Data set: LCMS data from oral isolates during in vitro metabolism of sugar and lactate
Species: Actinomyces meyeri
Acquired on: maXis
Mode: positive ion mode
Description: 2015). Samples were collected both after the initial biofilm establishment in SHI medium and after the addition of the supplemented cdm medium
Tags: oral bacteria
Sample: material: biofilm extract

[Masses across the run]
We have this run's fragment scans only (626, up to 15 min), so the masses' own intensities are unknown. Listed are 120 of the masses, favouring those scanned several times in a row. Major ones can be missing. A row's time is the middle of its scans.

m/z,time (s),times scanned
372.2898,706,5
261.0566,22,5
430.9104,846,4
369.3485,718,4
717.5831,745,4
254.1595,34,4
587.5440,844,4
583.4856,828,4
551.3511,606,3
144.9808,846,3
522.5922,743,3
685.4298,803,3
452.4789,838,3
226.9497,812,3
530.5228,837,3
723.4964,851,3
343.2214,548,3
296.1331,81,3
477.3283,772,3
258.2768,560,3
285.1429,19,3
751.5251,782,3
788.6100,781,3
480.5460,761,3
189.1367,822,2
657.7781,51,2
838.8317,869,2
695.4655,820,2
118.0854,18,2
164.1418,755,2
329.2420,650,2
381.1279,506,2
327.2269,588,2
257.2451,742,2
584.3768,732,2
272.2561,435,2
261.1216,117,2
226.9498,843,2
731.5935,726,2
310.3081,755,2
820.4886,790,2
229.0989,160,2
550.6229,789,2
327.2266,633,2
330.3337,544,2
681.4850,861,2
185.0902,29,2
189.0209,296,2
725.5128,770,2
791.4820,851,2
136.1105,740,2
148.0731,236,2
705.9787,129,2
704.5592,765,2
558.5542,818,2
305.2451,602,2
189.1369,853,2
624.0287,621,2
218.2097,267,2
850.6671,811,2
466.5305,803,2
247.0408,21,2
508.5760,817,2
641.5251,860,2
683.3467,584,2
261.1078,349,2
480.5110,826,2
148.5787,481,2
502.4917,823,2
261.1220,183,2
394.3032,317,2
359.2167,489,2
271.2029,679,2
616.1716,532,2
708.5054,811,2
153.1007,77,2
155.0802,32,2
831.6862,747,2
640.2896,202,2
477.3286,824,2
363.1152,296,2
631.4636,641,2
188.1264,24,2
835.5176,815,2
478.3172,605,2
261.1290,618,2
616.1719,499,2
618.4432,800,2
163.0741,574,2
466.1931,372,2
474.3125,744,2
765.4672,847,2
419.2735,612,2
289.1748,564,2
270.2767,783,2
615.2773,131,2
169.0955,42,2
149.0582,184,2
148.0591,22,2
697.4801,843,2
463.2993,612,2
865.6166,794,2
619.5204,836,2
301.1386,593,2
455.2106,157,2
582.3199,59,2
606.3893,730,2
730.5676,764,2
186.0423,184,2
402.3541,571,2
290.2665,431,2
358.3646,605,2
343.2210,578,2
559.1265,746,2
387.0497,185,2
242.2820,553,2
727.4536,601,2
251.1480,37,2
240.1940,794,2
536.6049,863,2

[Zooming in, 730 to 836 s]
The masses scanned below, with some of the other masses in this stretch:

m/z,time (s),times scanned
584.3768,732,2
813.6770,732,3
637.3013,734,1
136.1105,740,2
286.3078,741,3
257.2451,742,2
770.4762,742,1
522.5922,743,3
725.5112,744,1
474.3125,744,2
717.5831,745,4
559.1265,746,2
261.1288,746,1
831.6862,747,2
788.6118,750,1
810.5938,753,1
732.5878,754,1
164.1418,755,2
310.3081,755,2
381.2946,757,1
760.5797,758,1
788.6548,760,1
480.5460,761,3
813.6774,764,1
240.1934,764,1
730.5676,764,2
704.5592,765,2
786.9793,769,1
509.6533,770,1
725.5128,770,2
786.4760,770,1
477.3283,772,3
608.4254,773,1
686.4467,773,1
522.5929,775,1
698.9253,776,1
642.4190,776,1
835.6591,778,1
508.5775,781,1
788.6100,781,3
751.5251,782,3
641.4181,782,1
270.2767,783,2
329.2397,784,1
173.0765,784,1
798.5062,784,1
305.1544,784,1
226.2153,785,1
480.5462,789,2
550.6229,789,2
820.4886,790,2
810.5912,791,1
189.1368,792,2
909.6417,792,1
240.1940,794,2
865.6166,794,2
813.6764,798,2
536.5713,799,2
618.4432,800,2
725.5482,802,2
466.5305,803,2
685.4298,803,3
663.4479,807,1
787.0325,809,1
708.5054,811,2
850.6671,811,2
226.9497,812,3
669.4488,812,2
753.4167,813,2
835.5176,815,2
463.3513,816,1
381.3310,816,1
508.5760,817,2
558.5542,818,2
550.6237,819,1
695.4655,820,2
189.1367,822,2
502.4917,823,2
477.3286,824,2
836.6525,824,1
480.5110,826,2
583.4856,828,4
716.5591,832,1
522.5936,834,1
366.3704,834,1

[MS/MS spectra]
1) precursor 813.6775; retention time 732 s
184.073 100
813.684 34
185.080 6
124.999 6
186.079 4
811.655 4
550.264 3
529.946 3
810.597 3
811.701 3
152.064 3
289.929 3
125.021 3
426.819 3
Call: Tentatively the lipid SM 42:2;O2 (C47H93N2O6P, [M+H]+). A better scan would help confirm this.

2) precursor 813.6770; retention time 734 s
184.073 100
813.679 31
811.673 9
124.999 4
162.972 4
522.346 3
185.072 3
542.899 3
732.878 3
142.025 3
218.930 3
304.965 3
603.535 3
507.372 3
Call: Tentatively the lipid SM 42:3;O2 (C47H91N2O6P, [M+H]+). What was isolated is the M+2 isotope of that ion.

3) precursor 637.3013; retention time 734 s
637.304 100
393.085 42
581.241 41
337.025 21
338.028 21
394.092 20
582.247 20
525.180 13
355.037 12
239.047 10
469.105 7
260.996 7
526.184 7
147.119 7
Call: Ion formula probably C33H51O8P2+.
Structure candidates for C33H50O8P2 [M+H]+, most likely first: CC(C)(C)c1ccc(OP2(=O)OCC3(CO2)COP(=O)(Oc2ccc(C(C)(C)C)cc2C(C)(C)C)OC3)c(C(C)(C)C)c1, p=0.47 | not listed, p=0.53
Fragment ions: 393.085 C15H23O8P2+ | 525.180 C25H35O8P2+ loss of C8H16 | 581.241 C29H43O8P2+ loss of C4H8 | 637.304 precursor

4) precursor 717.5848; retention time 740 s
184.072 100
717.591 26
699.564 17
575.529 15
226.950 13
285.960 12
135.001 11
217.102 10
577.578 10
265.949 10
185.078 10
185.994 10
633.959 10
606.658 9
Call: Tentatively the lipid SM 35:1;O2 (C40H81N2O6P, [M+H]+). A better scan would help confirm this.
Fragment ions: 184.072 C5H15NO4P+ | 185.994 C6H5NO4P+ | 217.102 C17H13+ | 717.591 precursor

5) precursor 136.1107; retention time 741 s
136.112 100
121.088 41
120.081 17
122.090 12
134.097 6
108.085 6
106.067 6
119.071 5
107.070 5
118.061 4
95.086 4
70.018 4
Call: The ion is C9H14N+.
Fragment ions: 95.086 C7H11+ loss of C2H3N | 120.081 C8H10N+ loss of CH4 | 136.112 precursor

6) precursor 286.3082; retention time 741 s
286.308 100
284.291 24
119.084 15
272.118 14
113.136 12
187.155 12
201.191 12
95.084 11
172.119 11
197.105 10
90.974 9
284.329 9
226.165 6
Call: Ion formula probably C18H40NO+. A better scan would help confirm this.

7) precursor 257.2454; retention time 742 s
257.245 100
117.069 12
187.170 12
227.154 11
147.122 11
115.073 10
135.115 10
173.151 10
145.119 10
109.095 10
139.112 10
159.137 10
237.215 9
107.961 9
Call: The ion is C16H33O2+. A better scan would help confirm this.

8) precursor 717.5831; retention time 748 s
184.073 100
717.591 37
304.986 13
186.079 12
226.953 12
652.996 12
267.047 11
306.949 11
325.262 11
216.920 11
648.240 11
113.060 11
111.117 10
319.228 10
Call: Low-mass fragments fit 111.117 C8H15+.

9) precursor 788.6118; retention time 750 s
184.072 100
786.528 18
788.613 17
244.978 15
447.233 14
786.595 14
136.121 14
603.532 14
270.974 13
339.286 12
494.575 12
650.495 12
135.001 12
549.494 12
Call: Ion formula probably C44H87NO8P+. A better scan would help confirm this.

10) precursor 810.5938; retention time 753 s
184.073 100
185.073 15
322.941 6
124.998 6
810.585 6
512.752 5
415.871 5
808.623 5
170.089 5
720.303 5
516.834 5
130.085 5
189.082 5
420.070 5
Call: Tentatively the lipid PC 38:4 (C46H84NO8P, [M+H]+). A better scan would help confirm this.
Fragment ions: 124.998 C2H6O4P+ | 130.085 C6H12NO2+ | 184.073 C5H15NO4P+

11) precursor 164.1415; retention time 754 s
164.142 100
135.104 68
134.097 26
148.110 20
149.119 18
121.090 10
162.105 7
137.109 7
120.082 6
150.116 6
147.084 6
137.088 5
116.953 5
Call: C11H18N+; most likely C11H17N as [M+H]+. No structure assigned.
Fragment ions: 120.082 C8H10N+ loss of C3H8 | 134.097 C9H12N+ loss of C2H6 | 164.142 precursor

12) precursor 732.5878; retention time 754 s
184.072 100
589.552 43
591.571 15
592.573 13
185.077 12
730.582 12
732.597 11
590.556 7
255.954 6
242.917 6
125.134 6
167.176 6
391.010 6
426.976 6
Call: Ion formula probably C41H83NO7P+.
Fragment ions: 184.072 C5H15NO4P+ | 591.571 C39H75O3+ loss of C2H8NO4P | 732.597 precursor

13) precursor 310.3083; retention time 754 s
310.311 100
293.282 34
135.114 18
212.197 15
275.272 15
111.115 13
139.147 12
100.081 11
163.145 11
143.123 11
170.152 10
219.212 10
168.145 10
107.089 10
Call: The ion is C20H40NO+. A better scan would help confirm this.

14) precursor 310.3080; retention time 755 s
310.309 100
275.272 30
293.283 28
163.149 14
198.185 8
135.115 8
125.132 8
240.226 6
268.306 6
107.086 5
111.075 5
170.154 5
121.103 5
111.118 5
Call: Tentatively the lipid FA 20:1 amide (C20H39NO, [M+H]+). A better scan would help confirm this.
Fragment ions: 107.086 C8H11+ | 111.118 C8H15+ loss of C12H25NO | 125.132 C9H17+ loss of C11H23NO | 135.115 C10H15+ | 163.149 C12H19+ | 170.154 C10H20NO+ loss of C10H20 | 198.185 C12H24NO+ loss of C8H16 | 275.272 C20H35+ loss of H2O + NH3 | 293.283 C20H37O+ loss of NH3 | 310.309 precursor

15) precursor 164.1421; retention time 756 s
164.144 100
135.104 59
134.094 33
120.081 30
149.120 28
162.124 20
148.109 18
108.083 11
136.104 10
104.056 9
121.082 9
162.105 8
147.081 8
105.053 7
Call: C11H18N+; most likely C11H17N as [M+H]+. No structure assigned. A better scan would help confirm this.
Fragment ions: 120.081 C8H10N+ loss of C3H8 | 134.094 C9H12N+ loss of C2H6 | 164.144 precursor

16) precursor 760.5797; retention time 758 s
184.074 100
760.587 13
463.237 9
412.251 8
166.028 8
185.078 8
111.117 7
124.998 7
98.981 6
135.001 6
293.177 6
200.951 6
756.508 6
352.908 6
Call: Probably PC 34:1, C42H82NO8P, as [M+H]+. A better scan would help confirm this.
Fragment ions: 111.117 C8H15+ | 124.998 C2H6O4P+ | 760.587 precursor

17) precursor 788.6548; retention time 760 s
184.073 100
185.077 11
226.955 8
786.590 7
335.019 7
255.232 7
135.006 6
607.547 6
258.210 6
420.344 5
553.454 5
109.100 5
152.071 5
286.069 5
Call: [M+H]+ of PC O-37:1, C45H90NO7P (rule-based lipid annotation).
Fragment ions: 109.100 C8H13+ | 152.071 C8H10NO2+ | 184.073 C5H15NO4P+ | 255.232 C16H31O2+ | 420.344 C26H46NO3+ | 553.454 C30H66O6P+

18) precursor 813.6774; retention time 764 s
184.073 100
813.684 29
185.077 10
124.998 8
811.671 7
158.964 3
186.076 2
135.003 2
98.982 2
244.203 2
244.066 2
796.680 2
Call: Tentatively the lipid SM 42:2;O2 (C47H93N2O6P, [M+H]+). A better scan would help confirm this.
Fragment ions: 184.073 C5H15NO4P+ | 813.684 precursor

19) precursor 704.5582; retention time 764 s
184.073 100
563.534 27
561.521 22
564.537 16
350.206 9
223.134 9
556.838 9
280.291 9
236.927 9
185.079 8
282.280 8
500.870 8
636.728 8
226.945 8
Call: Ion formula probably C39H79NO7P+. A better scan would help confirm this.
Fragment ions: 184.073 C5H15NO4P+ | 223.134 C13H19O3+ | 282.280 C18H36NO+ | 564.537 C36H70NO3+ loss of C3H9O4P

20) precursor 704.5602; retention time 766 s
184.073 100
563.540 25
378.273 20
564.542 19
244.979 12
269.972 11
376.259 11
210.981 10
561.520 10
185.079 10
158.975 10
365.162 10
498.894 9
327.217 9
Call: Ion formula probably C39H79NO7P+. Class: Glycerophospholipids.
Fragment ions: 378.273 C19H41NO4P+ | 563.540 C37H71O3+ loss of C2H8NO4P

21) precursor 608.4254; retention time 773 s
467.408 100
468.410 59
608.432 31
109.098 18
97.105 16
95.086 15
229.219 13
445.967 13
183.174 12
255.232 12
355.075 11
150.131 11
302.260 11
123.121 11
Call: Probably PE 26:0, C31H62NO8P, as [M+H]+.
Fragment ions: 95.086 C7H11+ | 183.174 C12H23O+ | 255.232 C16H31O2+ | 467.408 C29H55O4+ loss of C2H8NO4P | 608.432 precursor

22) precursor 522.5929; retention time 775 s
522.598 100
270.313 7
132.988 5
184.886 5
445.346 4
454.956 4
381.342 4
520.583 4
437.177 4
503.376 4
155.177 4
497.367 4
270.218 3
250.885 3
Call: Ion formula probably C36H76N+. A better scan would help confirm this.

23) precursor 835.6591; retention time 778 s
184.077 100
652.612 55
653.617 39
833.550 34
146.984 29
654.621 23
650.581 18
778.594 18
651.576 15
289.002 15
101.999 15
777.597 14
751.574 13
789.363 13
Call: Tentatively the lipid PS O-39:1 (C45H88NO9P, [M+NH4]+).
Fragment ions: 146.984 C4H4O4P+ | 184.077 C12H10NO+ | 654.621 C44H80NO2+ | 777.597 C43H86O9P+ loss of C2H6N2 | 778.594 C42H85NO9P+ loss of C3H7N

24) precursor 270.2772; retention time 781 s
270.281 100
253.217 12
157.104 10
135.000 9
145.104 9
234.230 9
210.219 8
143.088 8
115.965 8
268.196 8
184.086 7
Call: Ion formula probably C17H36NO+. A better scan would help confirm this.

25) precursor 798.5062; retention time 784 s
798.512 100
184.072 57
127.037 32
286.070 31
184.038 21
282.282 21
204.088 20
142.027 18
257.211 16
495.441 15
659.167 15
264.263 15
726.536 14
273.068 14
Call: [M+H]+ of PC 38:10, C46H72NO8P (rule-based lipid annotation).
Fragment ions: 127.037 C6H7O3+ | 184.072 C5H15NO4P+ | 204.088 C8H14NO5+ | 257.211 C15H29O3+ | 282.282 C18H36NO+ | 495.441 C31H59O4+ | 798.512 precursor

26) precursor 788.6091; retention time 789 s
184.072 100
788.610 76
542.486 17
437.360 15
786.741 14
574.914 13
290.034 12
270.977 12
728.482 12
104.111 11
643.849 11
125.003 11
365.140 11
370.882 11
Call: Ion formula probably C44H85NO8P+. What was isolated is the M+2 isotope of that ion.

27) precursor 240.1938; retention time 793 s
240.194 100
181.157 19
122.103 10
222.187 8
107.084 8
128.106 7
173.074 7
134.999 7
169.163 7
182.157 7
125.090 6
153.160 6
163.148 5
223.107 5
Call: Ion formula probably C14H26NO2+. A better scan would help confirm this.

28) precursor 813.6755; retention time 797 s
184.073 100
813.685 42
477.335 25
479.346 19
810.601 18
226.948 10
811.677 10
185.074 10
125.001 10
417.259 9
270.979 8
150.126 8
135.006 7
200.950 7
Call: Ion formula probably C47H92N2O6P+. What was isolated is the M+2 isotope of that ion.

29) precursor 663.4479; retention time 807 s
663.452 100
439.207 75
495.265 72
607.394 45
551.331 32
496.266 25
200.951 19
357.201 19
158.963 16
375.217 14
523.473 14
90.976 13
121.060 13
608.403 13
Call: Ion formula probably C42H64O4P+. A better scan would help confirm this.

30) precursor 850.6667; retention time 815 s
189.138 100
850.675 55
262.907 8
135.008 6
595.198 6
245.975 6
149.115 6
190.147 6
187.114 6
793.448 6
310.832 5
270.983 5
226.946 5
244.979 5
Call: Ion formula probably C48H93NNaO9+. This ion alone may not settle the call. Much of the strong signal is not assigned to this ion.

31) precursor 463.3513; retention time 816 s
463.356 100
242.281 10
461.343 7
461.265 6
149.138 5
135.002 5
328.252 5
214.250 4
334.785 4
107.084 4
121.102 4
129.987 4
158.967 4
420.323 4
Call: Low-mass fragments fit 149.138 C5H17N4O+, 121.102 C9H13+.

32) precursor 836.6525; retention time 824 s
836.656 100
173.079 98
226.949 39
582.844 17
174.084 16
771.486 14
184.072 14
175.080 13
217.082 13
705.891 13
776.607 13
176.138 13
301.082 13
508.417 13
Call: Ion formula probably C47H91NNaO9+. This ion alone may not settle the call.

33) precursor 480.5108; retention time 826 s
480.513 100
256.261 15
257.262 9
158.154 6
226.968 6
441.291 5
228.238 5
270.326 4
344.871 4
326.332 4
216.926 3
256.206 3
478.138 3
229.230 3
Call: Ion formula probably C32H66NO+. A better scan would help confirm this.

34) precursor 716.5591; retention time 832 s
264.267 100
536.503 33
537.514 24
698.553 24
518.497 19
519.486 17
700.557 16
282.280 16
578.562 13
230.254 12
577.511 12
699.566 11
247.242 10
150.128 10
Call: Ion formula probably C40H79NO7P+.
Fragment ions: 150.128 C10H16N+ | 247.242 C18H31+ | 264.267 C18H34N+ | 282.280 C18H36NO+ | 536.503 C34H66NO3+ loss of C6H13O4P | 698.553 C40H77NO6P+ loss of H2O

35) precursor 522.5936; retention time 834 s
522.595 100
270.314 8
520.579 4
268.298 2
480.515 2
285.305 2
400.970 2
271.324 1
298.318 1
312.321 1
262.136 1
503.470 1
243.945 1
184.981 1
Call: Ion formula probably C36H76N+. A better scan would help confirm this.

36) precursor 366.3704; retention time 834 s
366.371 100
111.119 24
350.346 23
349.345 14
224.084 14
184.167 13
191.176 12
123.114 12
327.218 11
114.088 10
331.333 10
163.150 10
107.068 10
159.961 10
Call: Ion formula probably C24H48NO+. A better scan would help confirm this.

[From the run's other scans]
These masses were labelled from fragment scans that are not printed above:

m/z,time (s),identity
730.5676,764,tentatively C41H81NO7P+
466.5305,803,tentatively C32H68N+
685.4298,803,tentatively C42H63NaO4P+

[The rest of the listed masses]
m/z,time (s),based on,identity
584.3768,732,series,"likely a PEG-type polymer or detergent, one of a series with steps of C2H4O"
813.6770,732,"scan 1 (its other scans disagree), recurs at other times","tentatively SM 42:2;O2, C47H93N2O6P [M+H]+ (perhaps background, or a peak's tail)"
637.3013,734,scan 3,tentatively C33H51O8P2+
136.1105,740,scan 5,C9H14N+
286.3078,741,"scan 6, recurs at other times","tentatively C18H40NO+ (perhaps background, or a peak's tail)"
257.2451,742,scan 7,probably C16H33O2+
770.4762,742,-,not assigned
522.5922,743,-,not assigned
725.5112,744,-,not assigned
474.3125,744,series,"likely a PEG-type polymer or detergent, one of a series with steps of C2H4O"
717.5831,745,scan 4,"tentatively SM 35:1;O2, C40H81N2O6P [M+H]+"
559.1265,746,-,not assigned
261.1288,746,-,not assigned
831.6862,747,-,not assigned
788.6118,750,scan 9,tentatively C44H87NO8P+
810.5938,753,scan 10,"tentatively PC 38:4, C46H84NO8P [M+H]+"
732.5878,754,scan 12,tentatively C41H83NO7P+
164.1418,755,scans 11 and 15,probably C11H17N [M+H]+
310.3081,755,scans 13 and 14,"tentatively FA 20:1 amide, C20H39NO [M+H]+"
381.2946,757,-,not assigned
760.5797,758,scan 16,"likely PC 34:1, C42H82NO8P [M+H]+"
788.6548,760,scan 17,"PC O-37:1, C45H90NO7P [M+H]+"
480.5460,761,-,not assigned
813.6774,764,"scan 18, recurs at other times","tentatively SM 42:2;O2, C47H93N2O6P [M+H]+ (perhaps background, or a peak's tail)"
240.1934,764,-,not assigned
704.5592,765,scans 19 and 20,tentatively C39H79NO7P+
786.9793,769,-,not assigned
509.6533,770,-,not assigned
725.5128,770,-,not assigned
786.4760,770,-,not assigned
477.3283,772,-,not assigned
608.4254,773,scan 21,"likely PE 26:0, C31H62NO8P [M+H]+"
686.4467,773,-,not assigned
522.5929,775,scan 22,tentatively C36H76N+
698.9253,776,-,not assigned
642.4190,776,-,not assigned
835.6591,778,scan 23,"tentatively PS O-39:1, C45H88NO9P [M+NH4]+"
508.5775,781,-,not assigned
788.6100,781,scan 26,perhaps an isotope peak of C44H85NO8P+
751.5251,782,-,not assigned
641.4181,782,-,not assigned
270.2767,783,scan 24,tentatively C17H36NO+
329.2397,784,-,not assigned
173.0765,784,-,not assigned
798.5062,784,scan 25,"PC 38:10, C46H72NO8P [M+H]+"
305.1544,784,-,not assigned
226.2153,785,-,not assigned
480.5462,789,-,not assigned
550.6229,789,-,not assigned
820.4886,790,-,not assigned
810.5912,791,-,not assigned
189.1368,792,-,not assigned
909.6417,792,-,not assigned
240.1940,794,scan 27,tentatively C14H26NO2+
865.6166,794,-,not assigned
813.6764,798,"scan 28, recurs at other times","perhaps an isotope peak of C47H92N2O6P+ (perhaps background, or a peak's tail)"
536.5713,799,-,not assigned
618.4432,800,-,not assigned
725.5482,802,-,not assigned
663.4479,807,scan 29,tentatively C42H64O4P+
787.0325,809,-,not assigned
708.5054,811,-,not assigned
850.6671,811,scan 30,tentatively C48H93NNaO9+ (the spectrum may be mixed)
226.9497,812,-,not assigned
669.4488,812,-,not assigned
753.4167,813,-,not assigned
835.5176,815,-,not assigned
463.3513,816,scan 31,not assigned
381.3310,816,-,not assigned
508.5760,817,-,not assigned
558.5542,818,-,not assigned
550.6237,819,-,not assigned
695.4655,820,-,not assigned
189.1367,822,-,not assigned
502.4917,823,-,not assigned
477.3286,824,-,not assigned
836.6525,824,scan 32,tentatively C47H91NNaO9+
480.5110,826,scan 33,tentatively C32H66NO+
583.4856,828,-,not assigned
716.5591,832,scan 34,tentatively C40H79NO7P+
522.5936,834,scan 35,tentatively C36H76N+
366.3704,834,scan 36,tentatively C24H48NO+